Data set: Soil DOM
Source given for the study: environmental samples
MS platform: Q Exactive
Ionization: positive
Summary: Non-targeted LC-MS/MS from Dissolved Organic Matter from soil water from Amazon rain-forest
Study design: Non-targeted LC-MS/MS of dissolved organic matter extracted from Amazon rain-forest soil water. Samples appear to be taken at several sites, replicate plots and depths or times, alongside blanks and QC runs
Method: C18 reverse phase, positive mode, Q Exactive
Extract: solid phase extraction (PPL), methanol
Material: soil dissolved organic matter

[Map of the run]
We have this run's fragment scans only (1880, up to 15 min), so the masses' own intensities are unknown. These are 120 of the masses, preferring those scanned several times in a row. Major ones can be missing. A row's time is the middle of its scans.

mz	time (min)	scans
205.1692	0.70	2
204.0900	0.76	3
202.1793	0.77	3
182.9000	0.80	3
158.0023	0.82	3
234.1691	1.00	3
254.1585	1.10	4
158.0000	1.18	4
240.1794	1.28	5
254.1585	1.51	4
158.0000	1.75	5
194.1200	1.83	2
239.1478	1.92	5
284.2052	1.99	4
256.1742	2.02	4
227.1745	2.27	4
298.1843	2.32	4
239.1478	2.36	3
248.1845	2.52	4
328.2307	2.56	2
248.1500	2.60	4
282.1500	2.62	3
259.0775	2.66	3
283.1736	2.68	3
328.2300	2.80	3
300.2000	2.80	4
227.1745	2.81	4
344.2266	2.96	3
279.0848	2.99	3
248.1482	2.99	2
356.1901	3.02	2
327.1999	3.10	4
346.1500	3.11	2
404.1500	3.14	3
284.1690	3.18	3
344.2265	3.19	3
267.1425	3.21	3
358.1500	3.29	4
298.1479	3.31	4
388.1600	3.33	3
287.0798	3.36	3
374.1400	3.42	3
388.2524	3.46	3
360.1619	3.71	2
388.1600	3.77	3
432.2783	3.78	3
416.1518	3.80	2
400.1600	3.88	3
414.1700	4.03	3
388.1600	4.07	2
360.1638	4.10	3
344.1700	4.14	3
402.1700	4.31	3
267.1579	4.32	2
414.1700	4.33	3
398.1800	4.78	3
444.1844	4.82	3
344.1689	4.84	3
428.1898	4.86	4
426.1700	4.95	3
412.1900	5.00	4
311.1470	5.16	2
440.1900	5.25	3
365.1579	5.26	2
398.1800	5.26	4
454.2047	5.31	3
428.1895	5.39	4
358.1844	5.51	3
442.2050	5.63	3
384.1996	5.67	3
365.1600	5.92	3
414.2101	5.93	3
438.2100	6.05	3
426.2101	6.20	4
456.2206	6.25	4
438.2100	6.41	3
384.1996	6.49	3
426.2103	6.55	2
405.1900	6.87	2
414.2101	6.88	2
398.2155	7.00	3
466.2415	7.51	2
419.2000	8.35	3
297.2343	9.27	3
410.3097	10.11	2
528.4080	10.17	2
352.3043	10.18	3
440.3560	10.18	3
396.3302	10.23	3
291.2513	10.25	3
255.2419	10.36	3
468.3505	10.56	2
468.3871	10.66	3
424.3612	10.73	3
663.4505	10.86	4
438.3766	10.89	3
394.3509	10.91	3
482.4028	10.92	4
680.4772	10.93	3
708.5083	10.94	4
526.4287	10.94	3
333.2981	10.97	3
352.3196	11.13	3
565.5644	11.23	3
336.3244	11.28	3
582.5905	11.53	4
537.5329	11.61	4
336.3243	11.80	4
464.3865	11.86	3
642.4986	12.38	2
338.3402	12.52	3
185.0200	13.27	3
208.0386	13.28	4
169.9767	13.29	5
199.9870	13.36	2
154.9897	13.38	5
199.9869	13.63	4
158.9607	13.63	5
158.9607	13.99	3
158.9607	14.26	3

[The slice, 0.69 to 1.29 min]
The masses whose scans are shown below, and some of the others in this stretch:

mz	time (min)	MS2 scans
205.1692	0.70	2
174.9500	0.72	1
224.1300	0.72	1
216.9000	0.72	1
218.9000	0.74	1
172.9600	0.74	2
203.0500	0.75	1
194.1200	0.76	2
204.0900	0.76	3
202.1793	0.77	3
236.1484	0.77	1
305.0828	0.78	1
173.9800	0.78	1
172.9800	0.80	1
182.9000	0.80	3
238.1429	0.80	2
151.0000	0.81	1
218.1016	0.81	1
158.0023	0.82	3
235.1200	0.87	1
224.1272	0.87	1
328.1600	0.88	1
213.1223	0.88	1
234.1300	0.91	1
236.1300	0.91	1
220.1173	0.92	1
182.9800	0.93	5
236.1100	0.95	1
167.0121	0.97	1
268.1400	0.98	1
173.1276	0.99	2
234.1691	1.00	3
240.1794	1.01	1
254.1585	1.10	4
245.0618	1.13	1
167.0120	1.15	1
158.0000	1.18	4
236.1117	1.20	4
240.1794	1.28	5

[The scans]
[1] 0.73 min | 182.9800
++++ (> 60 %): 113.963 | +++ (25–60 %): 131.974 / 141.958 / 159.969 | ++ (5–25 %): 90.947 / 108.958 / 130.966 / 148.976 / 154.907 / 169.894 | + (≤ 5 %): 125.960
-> Likely inorganic or metal-containing ion.

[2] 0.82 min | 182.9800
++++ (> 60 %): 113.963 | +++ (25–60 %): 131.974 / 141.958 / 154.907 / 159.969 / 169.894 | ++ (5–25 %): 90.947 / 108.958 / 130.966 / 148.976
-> Likely inorganic or metal-containing ion.

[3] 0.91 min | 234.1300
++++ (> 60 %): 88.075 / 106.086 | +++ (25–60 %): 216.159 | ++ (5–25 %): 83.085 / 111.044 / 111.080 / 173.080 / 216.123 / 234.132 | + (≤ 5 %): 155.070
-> Small ions: 106.086 C4H12NO2+, 83.085 C6H11+.

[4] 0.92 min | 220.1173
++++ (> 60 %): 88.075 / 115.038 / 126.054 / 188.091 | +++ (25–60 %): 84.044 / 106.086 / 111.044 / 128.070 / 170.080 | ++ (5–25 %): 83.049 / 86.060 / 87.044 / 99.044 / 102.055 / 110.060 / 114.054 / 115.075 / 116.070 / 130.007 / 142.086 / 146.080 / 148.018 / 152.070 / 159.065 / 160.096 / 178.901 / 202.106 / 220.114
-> Ion C9H18NO5+, likely [M+H]+ of C9H17NO5; structure open.
Assigned peaks: 202.106 C9H16NO4+ (H2O lost); 188.091 C8H14NO4+ (CH4O lost); 170.080 C8H12NO3+; 160.096 C7H14NO3+ (C2H4O2 lost); 159.065 C7H11O4+ (C2H7NO lost); 152.070 C8H10NO2+; 146.080 C6H12NO3+ (C3H6O2 lost); 142.086 C7H12NO2+ (C2H6O3 lost); 128.070 C6H10NO2+ (C3H8O3 lost); 126.054 C6H8NO2+; 116.070 C5H10NO2+; 115.075 C6H11O2+; 115.038 C5H7O3+; 114.054 C5H8NO2+; 111.044 C6H7O2+; 110.060 C6H8NO+; 106.086 C4H12NO2+; 102.055 C4H8NO2+; 99.044 C5H7O2+; 88.075 C4H10NO+; 87.044 C4H7O2+; 86.060 C4H8NO+; 84.044 C4H6NO+; 83.049 C5H7O+

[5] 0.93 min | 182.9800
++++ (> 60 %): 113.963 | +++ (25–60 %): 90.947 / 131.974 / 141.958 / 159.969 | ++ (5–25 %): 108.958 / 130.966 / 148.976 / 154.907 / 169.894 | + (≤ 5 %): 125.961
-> Likely inorganic or metal-containing ion.

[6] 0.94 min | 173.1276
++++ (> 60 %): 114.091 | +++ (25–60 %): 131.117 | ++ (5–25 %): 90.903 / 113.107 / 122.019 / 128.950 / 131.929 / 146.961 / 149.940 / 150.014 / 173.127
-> Tentative composition C8H17N2O2+. The call may need more than this one scan.
Assigned peaks: 173.127 C8H17N2O2+ (precursor); 131.117 C6H15N2O+ (C2H2O lost); 114.091 C6H12NO+ (C2H5NO lost); 113.107 C6H13N2+ (C2H4O2 lost)

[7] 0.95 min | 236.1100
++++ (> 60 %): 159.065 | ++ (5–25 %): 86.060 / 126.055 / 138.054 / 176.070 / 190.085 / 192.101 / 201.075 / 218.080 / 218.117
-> Small ions: 86.060 C4H8NO+.

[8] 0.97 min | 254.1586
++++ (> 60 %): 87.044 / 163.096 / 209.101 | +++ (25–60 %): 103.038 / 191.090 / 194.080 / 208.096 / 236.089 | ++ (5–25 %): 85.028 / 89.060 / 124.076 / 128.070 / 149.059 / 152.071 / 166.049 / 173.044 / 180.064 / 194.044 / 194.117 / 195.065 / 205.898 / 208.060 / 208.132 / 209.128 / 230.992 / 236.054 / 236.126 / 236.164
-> Ion C10H24NO6+, likely [M+NH4]+ of C10H20O6; structure open.
Assigned peaks: 209.101 C8H17O6+ (C2H7N lost); 191.090 C8H15O5+; 163.096 C7H15O4+ (C3H9NO2 lost); 152.071 C8H10NO2+; 103.038 C4H7O3+; 89.060 C4H9O2+; 87.044 C4H7O2+; 85.028 C4H5O2+

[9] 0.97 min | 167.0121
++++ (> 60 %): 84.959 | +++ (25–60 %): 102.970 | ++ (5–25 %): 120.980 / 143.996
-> Likely inorganic or metal-containing ion.

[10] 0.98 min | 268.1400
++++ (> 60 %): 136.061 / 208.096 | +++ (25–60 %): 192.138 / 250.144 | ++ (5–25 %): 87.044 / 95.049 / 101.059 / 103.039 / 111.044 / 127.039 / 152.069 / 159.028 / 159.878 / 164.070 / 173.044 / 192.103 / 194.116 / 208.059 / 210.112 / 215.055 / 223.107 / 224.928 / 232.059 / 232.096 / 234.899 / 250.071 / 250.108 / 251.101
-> Small ions: 136.061 C5H6N5+, 103.039 C4H7O3+, 101.059 C5H9O2+, 95.049 C6H7O+, 87.044 C4H7O2+. Possible markers: 136.061 (protonated adenine).

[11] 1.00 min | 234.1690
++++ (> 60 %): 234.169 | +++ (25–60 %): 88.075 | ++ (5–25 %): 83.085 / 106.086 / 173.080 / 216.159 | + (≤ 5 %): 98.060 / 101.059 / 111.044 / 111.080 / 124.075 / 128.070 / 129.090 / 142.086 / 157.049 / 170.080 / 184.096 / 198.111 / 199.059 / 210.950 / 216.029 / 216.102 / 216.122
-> Composition C11H24NO4+; not identified further.
Assigned peaks: 234.169 C11H24NO4+ (precursor); 216.159 C11H22NO3+ (H2O lost); 129.090 C7H13O2+; 128.070 C6H10NO2+; 124.075 C7H10NO+; 111.080 C7H11O+; 111.044 C6H7O2+; 106.086 C4H12NO2+; 101.059 C5H9O2+; 98.060 C5H8NO+; 88.075 C4H10NO+; 83.085 C6H11+

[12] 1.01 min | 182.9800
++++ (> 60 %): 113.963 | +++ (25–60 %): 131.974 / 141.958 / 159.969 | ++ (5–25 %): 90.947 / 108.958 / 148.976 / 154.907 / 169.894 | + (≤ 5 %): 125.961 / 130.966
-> Likely inorganic or metal-containing ion.

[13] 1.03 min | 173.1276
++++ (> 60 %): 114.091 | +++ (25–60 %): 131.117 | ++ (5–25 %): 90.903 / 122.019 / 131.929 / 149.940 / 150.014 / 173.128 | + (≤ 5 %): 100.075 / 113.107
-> Tentative composition C8H17N2O2+. The call may need more than this one scan.
Chance of each structure for C8H16N2O2 [M+H]+: N-(4-acetamidobutyl)acetamide, CC(=O)NCCCCNC(C)=O, p=0.29; something else, p=0.71
Assigned peaks: 173.128 C8H17N2O2+ (precursor); 131.117 C6H15N2O+ (C2H2O lost); 114.091 C6H12NO+ (C2H5NO lost); 113.107 C6H13N2+ (C2H4O2 lost); 100.075 C5H10NO+ (C3H7NO lost)

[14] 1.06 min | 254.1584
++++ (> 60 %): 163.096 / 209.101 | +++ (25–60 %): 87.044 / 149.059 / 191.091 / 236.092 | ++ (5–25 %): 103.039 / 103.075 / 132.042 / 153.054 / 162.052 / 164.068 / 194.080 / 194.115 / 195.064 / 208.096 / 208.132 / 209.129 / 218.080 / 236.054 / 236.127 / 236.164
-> Ion C10H24NO6+, likely [M+NH4]+ of C10H20O6; structure open. This scan alone may not settle the call.
Assigned peaks: 209.101 C8H17O6+ (C2H7N lost); 191.091 C8H15O5+; 163.096 C7H15O4+ (C3H9NO2 lost); 103.075 C5H11O2+; 103.039 C4H7O3+; 87.044 C4H7O2+

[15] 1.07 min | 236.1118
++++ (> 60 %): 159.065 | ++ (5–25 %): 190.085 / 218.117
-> [M+NH4]+ of C9H14O6, probably triacetin, CC(=O)OCC(COC(C)=O)OC(C)=O.
Chance of each structure for C9H14O6 [M+NH4]+: triacetin, CC(=O)OCC(COC(C)=O)OC(C)=O, p=0.79; 1,1-diacetyloxypropan-2-yl acetate, CC(=O)OC(C)C(OC(C)=O)OC(C)=O, p=0.04; something else, p=0.17
Assigned peaks: 159.065 C7H11O4+ (C2H7NO2 lost)

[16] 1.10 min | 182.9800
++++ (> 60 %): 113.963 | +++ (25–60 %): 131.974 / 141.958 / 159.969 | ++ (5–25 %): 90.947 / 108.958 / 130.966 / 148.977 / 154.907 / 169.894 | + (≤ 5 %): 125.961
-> Likely inorganic or metal-containing ion.

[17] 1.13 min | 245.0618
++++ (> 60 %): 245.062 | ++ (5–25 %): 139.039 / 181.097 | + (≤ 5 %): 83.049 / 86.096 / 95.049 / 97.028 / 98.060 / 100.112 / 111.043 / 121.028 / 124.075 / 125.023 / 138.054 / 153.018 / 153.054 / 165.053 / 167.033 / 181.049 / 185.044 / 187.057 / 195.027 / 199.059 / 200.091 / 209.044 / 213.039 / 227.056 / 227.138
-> Small ions: 95.049 C6H7O+, 83.049 C5H7O+.

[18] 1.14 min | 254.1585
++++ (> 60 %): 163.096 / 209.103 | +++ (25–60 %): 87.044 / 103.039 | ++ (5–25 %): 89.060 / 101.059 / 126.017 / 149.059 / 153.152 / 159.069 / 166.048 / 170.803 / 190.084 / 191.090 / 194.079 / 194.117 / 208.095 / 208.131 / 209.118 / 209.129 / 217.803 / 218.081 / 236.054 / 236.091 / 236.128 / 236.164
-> Composition C10H24NO6+; not identified further. This scan alone may not settle the call.

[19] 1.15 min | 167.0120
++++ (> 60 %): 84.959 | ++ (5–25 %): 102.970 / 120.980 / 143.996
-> Likely inorganic or metal-containing ion.

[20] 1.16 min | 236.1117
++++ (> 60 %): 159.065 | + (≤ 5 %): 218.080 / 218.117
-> [M+NH4]+ of C9H14O6, probably triacetin, CC(=O)OCC(COC(C)=O)OC(C)=O.
Chance of each structure for C9H14O6 [M+NH4]+: triacetin, CC(=O)OCC(COC(C)=O)OC(C)=O, p=0.80; 1,1-diacetyloxypropan-2-yl acetate, CC(=O)OC(C)C(OC(C)=O)OC(C)=O, p=0.04; something else, p=0.16
Assigned peaks: 159.065 C7H11O4+ (C2H7NO2 lost)

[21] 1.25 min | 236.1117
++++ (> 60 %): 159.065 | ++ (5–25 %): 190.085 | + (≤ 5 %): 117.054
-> [M+NH4]+ of C9H14O6, probably triacetin, CC(=O)OCC(COC(C)=O)OC(C)=O.
Chance of each structure for C9H14O6 [M+NH4]+: triacetin, CC(=O)OCC(COC(C)=O)OC(C)=O, p=0.81; 1,1-diacetyloxypropan-2-yl acetate, CC(=O)OC(C)C(OC(C)=O)OC(C)=O, p=0.04; something else, p=0.15
Assigned peaks: 159.065 C7H11O4+ (C2H7NO2 lost); 117.054 C5H9O3+

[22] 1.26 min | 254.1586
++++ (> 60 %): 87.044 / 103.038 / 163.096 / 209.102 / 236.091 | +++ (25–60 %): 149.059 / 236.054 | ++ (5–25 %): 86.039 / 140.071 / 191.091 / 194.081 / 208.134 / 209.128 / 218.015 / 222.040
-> Ion C10H24NO6+, likely [M+NH4]+ of C10H20O6; structure open.
Assigned peaks: 209.102 C8H17O6+ (C2H7N lost); 191.091 C8H15O5+; 163.096 C7H15O4+ (C3H9NO2 lost); 103.038 C4H7O3+; 87.044 C4H7O2+

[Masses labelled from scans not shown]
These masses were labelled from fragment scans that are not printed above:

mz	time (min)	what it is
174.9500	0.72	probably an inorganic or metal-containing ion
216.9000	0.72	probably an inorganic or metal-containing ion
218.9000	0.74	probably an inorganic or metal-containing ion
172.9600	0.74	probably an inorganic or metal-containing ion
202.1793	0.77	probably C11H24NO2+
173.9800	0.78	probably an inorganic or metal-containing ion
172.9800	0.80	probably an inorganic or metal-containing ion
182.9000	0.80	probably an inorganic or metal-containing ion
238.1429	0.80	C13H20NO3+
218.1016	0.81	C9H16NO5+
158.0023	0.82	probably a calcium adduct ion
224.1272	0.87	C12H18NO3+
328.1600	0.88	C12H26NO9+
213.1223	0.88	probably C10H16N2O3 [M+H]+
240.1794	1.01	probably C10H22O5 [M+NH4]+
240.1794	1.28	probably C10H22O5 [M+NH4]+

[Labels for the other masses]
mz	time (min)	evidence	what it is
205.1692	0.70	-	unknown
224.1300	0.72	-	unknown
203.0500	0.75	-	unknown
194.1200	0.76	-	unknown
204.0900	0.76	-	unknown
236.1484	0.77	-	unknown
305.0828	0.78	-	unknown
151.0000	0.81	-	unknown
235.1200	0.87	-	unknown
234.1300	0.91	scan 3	unknown
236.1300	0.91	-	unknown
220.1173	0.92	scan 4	probably C9H17NO5 [M+H]+
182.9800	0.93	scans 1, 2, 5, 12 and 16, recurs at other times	probably an inorganic or metal-containing ion (perhaps background, or a peak's tail)
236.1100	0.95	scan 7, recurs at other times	unknown (perhaps background, or a peak's tail)
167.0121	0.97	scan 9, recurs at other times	probably an inorganic or metal-containing ion (perhaps background, or a peak's tail)
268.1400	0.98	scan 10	unknown
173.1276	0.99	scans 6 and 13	tentatively C8H17N2O2+
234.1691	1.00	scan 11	C11H24NO4+
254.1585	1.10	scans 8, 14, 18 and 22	probably C10H20O6 [M+NH4]+
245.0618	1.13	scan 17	unknown
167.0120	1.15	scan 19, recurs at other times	probably an inorganic or metal-containing ion (perhaps background, or a peak's tail)
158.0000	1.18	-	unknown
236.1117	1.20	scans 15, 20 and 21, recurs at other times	likely triacetin, C9H14O6 [M+NH4]+ (perhaps background, or a peak's tail)